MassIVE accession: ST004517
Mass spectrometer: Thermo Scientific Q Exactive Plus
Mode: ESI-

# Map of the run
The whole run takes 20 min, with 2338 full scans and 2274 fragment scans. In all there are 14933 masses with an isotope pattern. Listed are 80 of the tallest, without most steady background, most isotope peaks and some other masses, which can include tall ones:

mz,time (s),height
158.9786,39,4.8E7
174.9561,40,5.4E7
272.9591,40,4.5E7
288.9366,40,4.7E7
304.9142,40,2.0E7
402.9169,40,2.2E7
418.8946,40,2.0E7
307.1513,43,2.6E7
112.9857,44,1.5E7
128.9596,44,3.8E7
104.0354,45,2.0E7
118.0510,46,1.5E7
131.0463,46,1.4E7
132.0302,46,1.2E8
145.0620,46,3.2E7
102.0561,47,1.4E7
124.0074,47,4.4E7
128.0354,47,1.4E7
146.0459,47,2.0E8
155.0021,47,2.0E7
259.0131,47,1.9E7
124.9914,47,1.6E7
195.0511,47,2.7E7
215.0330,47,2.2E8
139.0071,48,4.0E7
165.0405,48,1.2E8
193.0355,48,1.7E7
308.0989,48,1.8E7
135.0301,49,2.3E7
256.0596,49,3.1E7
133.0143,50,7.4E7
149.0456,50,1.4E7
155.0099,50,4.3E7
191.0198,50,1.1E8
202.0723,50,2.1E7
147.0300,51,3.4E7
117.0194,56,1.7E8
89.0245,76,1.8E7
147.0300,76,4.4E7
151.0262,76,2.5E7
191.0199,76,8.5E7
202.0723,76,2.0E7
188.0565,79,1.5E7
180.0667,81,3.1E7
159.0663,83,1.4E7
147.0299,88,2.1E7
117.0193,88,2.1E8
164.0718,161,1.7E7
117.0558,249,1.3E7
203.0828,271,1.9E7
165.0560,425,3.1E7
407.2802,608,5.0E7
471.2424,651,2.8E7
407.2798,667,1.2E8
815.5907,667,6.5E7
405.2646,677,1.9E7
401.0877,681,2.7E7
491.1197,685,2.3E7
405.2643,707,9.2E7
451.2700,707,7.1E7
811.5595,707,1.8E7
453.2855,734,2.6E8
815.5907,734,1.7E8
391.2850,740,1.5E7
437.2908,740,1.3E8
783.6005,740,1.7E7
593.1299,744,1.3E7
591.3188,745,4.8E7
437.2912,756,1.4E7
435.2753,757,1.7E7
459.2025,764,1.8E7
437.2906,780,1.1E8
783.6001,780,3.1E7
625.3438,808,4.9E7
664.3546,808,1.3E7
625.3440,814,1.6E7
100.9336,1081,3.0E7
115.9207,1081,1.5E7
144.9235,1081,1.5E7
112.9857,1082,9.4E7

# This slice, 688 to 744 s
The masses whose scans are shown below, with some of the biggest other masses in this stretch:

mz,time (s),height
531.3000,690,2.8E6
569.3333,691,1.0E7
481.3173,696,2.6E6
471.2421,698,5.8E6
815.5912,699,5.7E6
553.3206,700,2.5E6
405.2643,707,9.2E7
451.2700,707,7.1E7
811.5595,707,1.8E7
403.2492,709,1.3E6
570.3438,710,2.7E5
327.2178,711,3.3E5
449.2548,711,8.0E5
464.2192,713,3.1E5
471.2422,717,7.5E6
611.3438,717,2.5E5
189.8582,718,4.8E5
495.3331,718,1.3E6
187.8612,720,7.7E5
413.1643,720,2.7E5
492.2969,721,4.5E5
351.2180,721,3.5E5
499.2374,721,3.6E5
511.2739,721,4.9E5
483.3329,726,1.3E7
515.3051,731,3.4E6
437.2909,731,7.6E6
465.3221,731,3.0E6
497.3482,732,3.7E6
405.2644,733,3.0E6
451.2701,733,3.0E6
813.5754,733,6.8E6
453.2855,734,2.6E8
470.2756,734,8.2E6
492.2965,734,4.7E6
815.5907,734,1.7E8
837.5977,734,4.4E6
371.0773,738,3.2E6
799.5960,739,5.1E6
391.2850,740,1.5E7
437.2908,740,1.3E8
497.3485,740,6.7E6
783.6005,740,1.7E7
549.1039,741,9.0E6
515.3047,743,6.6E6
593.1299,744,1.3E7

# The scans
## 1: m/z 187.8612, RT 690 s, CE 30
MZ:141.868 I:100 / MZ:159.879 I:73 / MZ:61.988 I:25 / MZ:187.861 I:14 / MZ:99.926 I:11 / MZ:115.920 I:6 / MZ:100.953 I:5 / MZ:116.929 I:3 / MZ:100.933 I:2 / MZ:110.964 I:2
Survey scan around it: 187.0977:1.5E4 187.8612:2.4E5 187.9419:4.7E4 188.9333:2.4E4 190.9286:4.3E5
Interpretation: Likely inorganic or metal-containing ion. Confidence 0.80.

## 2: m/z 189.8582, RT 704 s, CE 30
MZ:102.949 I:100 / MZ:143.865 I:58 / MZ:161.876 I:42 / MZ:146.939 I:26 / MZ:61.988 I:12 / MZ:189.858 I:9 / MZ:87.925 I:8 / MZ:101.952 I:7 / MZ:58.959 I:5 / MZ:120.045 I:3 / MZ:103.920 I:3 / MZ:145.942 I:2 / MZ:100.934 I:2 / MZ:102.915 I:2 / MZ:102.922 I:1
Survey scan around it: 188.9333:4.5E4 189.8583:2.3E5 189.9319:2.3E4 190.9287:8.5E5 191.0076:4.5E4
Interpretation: Likely inorganic or metal-containing ion. Confidence 0.80.

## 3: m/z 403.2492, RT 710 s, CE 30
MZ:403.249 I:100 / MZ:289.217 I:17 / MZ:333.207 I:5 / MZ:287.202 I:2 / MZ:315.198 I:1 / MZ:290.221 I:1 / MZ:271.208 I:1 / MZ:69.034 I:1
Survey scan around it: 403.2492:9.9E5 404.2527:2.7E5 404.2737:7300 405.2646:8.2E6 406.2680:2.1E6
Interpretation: The ion is C24H35O5-. Confidence 1.00.
Peaks:
  403.249 C24H35O5- precursor
  333.207 C20H29O4- (C4H6O lost)
  289.217 C19H29O2-
  287.202 C19H27O2-
  69.034 C4H5O-

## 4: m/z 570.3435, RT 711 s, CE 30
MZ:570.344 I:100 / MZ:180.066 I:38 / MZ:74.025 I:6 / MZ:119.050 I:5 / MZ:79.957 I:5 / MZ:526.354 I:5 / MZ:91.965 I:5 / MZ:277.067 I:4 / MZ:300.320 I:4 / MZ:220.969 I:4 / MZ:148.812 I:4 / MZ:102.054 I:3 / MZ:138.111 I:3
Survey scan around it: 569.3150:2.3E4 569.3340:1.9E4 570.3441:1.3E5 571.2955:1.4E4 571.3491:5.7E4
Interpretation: Neutral losses: CO2 to 526.354.

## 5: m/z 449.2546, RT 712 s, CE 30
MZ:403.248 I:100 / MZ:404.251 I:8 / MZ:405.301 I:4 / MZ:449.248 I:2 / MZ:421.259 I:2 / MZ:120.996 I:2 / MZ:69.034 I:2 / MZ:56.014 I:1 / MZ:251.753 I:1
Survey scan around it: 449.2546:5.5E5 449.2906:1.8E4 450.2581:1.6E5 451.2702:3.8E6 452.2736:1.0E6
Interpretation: The ion is C25H37O7-. Confidence 0.95.
Peaks:
  403.248 C24H35O5- (CH2O2 lost)

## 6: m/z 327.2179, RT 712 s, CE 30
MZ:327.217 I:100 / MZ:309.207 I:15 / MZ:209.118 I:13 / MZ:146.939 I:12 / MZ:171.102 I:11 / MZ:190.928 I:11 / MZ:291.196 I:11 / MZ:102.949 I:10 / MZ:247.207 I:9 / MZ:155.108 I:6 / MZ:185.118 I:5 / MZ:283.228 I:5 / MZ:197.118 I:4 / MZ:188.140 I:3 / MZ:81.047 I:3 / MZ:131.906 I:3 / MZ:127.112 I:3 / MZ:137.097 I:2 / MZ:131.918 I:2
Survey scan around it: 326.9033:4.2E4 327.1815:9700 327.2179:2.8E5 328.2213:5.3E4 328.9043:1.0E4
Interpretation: C18H31O5-; most likely C18H32O5 as [M-H]-. No structure assigned. Confidence 0.97.
Peaks:
  327.217 C18H31O5- precursor
  309.207 C18H29O4- (H2O lost)
  291.196 C18H27O3- (2 H2O lost)
  283.228 C17H31O3- (CO2 lost)
  247.207 C17H27O- (CH4O4 lost)
  209.118 C12H17O3-
  197.118 C11H17O3-
  185.118 C10H17O3-
  171.102 C9H15O3-
  155.108 C9H15O2-
  137.097 C9H13O-
  127.112 C8H15O-
Chance of each structure for C18H32O5 [M-H]-:
  CCCCCC(O)C1C=CC(CCCCCCCC(=O)O)OO1: 0.08
  not listed: 0.92

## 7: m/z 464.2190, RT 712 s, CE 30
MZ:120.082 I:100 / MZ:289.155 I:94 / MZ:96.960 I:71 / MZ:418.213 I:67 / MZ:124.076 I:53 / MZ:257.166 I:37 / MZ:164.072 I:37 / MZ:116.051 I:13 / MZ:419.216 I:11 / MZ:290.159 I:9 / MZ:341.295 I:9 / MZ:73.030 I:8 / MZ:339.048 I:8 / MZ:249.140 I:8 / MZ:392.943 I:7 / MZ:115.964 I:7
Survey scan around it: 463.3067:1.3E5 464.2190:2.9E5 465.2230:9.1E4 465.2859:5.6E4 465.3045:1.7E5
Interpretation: The ion is C26H30N3O5-. Confidence 0.94.
Peaks:
  418.213 C25H28N3O3- (CH2O2 lost)
  289.155 C16H21N2O3-
  257.166 C16H21N2O-
  249.140 C17H17N2-
  164.072 C9H10NO2-
  124.076 C7H10NO-
  120.082 C8H10N-
  116.051 C8H6N-
  73.030 C3H5O2-

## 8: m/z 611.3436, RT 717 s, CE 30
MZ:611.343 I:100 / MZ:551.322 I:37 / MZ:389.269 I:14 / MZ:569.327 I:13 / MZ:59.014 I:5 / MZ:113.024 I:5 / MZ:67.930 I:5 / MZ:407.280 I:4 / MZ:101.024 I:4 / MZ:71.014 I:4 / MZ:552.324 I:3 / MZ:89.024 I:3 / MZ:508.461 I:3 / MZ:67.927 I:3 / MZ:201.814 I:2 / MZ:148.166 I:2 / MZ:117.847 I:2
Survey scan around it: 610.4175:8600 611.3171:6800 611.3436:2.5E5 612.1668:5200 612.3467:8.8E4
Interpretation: The ion is C32H51O11-. Confidence 0.94.
Peaks:
  611.343 C32H51O11- precursor
  551.322 C30H47O9- (C2H4O2 lost)
  407.280 C24H39O5-
  389.269 C24H37O4-
  113.024 C5H5O3-
  101.024 C4H5O3-
  89.024 C3H5O3-
  71.014 C3H3O2-
  59.014 C2H3O2-

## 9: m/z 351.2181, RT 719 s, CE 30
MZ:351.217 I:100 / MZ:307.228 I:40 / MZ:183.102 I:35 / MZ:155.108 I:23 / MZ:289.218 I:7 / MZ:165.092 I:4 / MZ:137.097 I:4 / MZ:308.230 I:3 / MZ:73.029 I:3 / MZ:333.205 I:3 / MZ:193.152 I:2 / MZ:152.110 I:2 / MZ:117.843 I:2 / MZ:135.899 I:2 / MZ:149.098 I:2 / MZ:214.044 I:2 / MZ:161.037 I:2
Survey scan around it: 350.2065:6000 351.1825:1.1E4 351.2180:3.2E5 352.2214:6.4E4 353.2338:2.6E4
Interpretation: C20H31O5-; most likely C20H32O5 as [M-H]-. No structure assigned. Confidence 0.98.
Peaks:
  351.217 C20H31O5- precursor
  307.228 C19H31O3- (CO2 lost)
  289.218 C19H29O2- (CH2O3 lost)
  183.102 C10H15O3-
  165.092 C10H13O2-
  155.108 C9H15O2-
  149.098 C10H13O-
  137.097 C9H13O-
  73.029 C3H5O2-
Chance of each structure for C20H32O5 [M-H]-:
  Neorustmicin D, CCC1OC(=O)C(C)C(O)C(=O)CC(C)=CC(C)C(O)C(C)=CC1C: 0.25
  not listed: 0.75

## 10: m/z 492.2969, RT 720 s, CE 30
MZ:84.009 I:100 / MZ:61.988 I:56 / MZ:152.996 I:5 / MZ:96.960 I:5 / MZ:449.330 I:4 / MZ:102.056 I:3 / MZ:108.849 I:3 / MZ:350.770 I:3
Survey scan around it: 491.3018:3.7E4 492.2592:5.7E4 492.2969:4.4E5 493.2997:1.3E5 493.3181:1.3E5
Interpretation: Ion formula probably C27H42NO7-. This ion alone may not settle the call. Confidence 0.72.
Peaks:
  84.009 C3H2NO2-

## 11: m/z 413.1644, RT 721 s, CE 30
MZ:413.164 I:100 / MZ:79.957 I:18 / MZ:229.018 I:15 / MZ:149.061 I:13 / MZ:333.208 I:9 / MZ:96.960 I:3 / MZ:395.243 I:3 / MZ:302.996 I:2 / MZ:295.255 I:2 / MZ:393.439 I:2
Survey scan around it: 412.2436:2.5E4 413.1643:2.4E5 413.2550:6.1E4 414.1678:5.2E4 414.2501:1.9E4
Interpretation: C20H29O7S-; most likely C20H30O7S as [M-H]-. No structure assigned. Confidence 0.93.
Peaks:
  413.164 C20H29O7S- precursor
  333.208 C20H29O4- (SO3 lost)
  229.018 C9H9O5S-
  149.061 C9H9O2-
  96.960 HO4S-

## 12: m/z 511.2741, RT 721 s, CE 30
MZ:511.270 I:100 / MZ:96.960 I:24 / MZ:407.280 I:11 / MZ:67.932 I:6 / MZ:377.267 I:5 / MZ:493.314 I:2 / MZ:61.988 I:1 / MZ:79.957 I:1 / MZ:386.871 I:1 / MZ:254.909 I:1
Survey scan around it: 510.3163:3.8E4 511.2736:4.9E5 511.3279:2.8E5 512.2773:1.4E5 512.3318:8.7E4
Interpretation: C27H43O7S-; most likely C27H44O7S as [M-H]-. No structure assigned. Confidence 0.96.
Peaks:
  511.270 C27H43O7S- precursor
  407.280 C24H39O5-
  96.960 HO4S-
Chance of each structure for C27H44O7S [M-H]-:
  eurysterol B sulfonic acid, CC(C)CC=CC(C)C1CCC2C1(C)CCC1C23CC(O)C2(O)CC(OS(=O)(=O)O)CCC12CO3: 0.34
  CC(C)C(O)C(=O)CC(C)C1CCC2C3CC(O)C4CC(OS(=O)(=O)O)CCC4(C)C3=CCC12C: 0.11
  CC(C)CC(=O)CC(C)(O)C1CCC2C3CC(O)C4CC(OS(=O)(=O)O)CCC4(C)C3=CCC21C: 0.10
  CC(C)CC1OC1C(C)C1CCC2C3=CCC4C(OS(=O)(=O)O)C(O)C(O)CC4(C)C3CCC21C: 0.08
  not listed: 0.37

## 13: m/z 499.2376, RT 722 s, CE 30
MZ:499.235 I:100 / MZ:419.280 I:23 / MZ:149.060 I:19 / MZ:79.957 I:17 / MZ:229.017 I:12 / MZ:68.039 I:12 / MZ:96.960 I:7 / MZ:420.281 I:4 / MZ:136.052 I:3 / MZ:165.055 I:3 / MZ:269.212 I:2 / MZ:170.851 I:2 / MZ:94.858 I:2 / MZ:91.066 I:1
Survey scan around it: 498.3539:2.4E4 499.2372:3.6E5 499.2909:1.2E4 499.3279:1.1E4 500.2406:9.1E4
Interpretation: C25H39O8S-; most likely C25H40O8S as [M-H]-. No structure assigned. Confidence 0.98.
Peaks:
  499.235 C25H39O8S- precursor
  419.280 C25H39O5- (SO3 lost)
  269.212 C16H29O3-
  229.017 C9H9O5S-
  165.055 C9H9O3-
  149.060 C9H9O2-
  136.052 C8H8O2-•
  96.960 HO4S-

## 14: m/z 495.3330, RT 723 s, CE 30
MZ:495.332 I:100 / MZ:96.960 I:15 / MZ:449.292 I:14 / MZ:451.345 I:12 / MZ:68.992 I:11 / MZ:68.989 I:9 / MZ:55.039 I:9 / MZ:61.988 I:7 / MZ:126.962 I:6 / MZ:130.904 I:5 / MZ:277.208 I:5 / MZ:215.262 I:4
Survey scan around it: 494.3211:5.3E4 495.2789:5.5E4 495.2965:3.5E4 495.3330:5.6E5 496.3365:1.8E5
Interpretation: Ion formula probably C28H47O7-. A better scan would help confirm this.

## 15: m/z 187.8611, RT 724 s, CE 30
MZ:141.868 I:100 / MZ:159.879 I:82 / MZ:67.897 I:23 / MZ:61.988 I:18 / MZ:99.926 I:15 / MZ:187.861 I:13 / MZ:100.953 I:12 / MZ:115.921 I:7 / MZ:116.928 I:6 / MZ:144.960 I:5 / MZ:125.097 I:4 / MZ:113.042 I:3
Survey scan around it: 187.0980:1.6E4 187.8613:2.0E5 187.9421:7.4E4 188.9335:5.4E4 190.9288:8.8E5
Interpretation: Likely inorganic or metal-containing ion. Confidence 0.80.

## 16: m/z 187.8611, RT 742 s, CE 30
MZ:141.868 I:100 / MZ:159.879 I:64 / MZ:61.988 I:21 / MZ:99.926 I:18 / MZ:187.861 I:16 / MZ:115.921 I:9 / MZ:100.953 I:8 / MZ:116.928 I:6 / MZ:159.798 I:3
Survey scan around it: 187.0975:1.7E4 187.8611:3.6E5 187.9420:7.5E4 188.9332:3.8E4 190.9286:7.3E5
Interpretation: Likely inorganic or metal-containing ion. Confidence 0.80.

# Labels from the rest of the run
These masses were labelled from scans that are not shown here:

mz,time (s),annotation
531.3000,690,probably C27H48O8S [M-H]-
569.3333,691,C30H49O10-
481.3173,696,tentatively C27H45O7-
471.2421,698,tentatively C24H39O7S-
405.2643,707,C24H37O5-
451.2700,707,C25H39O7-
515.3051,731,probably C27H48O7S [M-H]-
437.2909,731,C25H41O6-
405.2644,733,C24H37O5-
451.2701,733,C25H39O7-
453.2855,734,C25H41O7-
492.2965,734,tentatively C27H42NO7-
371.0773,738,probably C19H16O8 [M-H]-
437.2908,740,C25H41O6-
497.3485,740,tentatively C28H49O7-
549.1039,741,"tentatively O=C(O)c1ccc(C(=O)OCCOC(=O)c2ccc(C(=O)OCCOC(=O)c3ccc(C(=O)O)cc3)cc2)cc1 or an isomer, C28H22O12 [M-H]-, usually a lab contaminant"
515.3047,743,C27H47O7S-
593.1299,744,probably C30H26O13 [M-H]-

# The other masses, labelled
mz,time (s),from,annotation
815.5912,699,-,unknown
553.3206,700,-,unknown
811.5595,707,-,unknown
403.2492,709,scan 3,C24H35O5-
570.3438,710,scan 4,unknown
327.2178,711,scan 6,probably C18H32O5 [M-H]-
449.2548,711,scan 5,C25H37O7-
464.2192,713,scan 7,C26H30N3O5-
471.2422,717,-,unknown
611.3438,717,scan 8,C32H51O11-
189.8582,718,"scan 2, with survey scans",probably an isotope peak of 187.8612
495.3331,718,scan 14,tentatively C28H47O7-
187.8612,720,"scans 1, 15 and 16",probably an inorganic or metal-containing ion
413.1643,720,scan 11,probably C20H30O7S [M-H]-
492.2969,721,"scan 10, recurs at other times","tentatively C27H42NO7- (perhaps background, or a peak's tail)"
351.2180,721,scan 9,probably C20H32O5 [M-H]-
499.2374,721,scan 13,probably C25H40O8S [M-H]-
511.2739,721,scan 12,probably C27H44O7S [M-H]-
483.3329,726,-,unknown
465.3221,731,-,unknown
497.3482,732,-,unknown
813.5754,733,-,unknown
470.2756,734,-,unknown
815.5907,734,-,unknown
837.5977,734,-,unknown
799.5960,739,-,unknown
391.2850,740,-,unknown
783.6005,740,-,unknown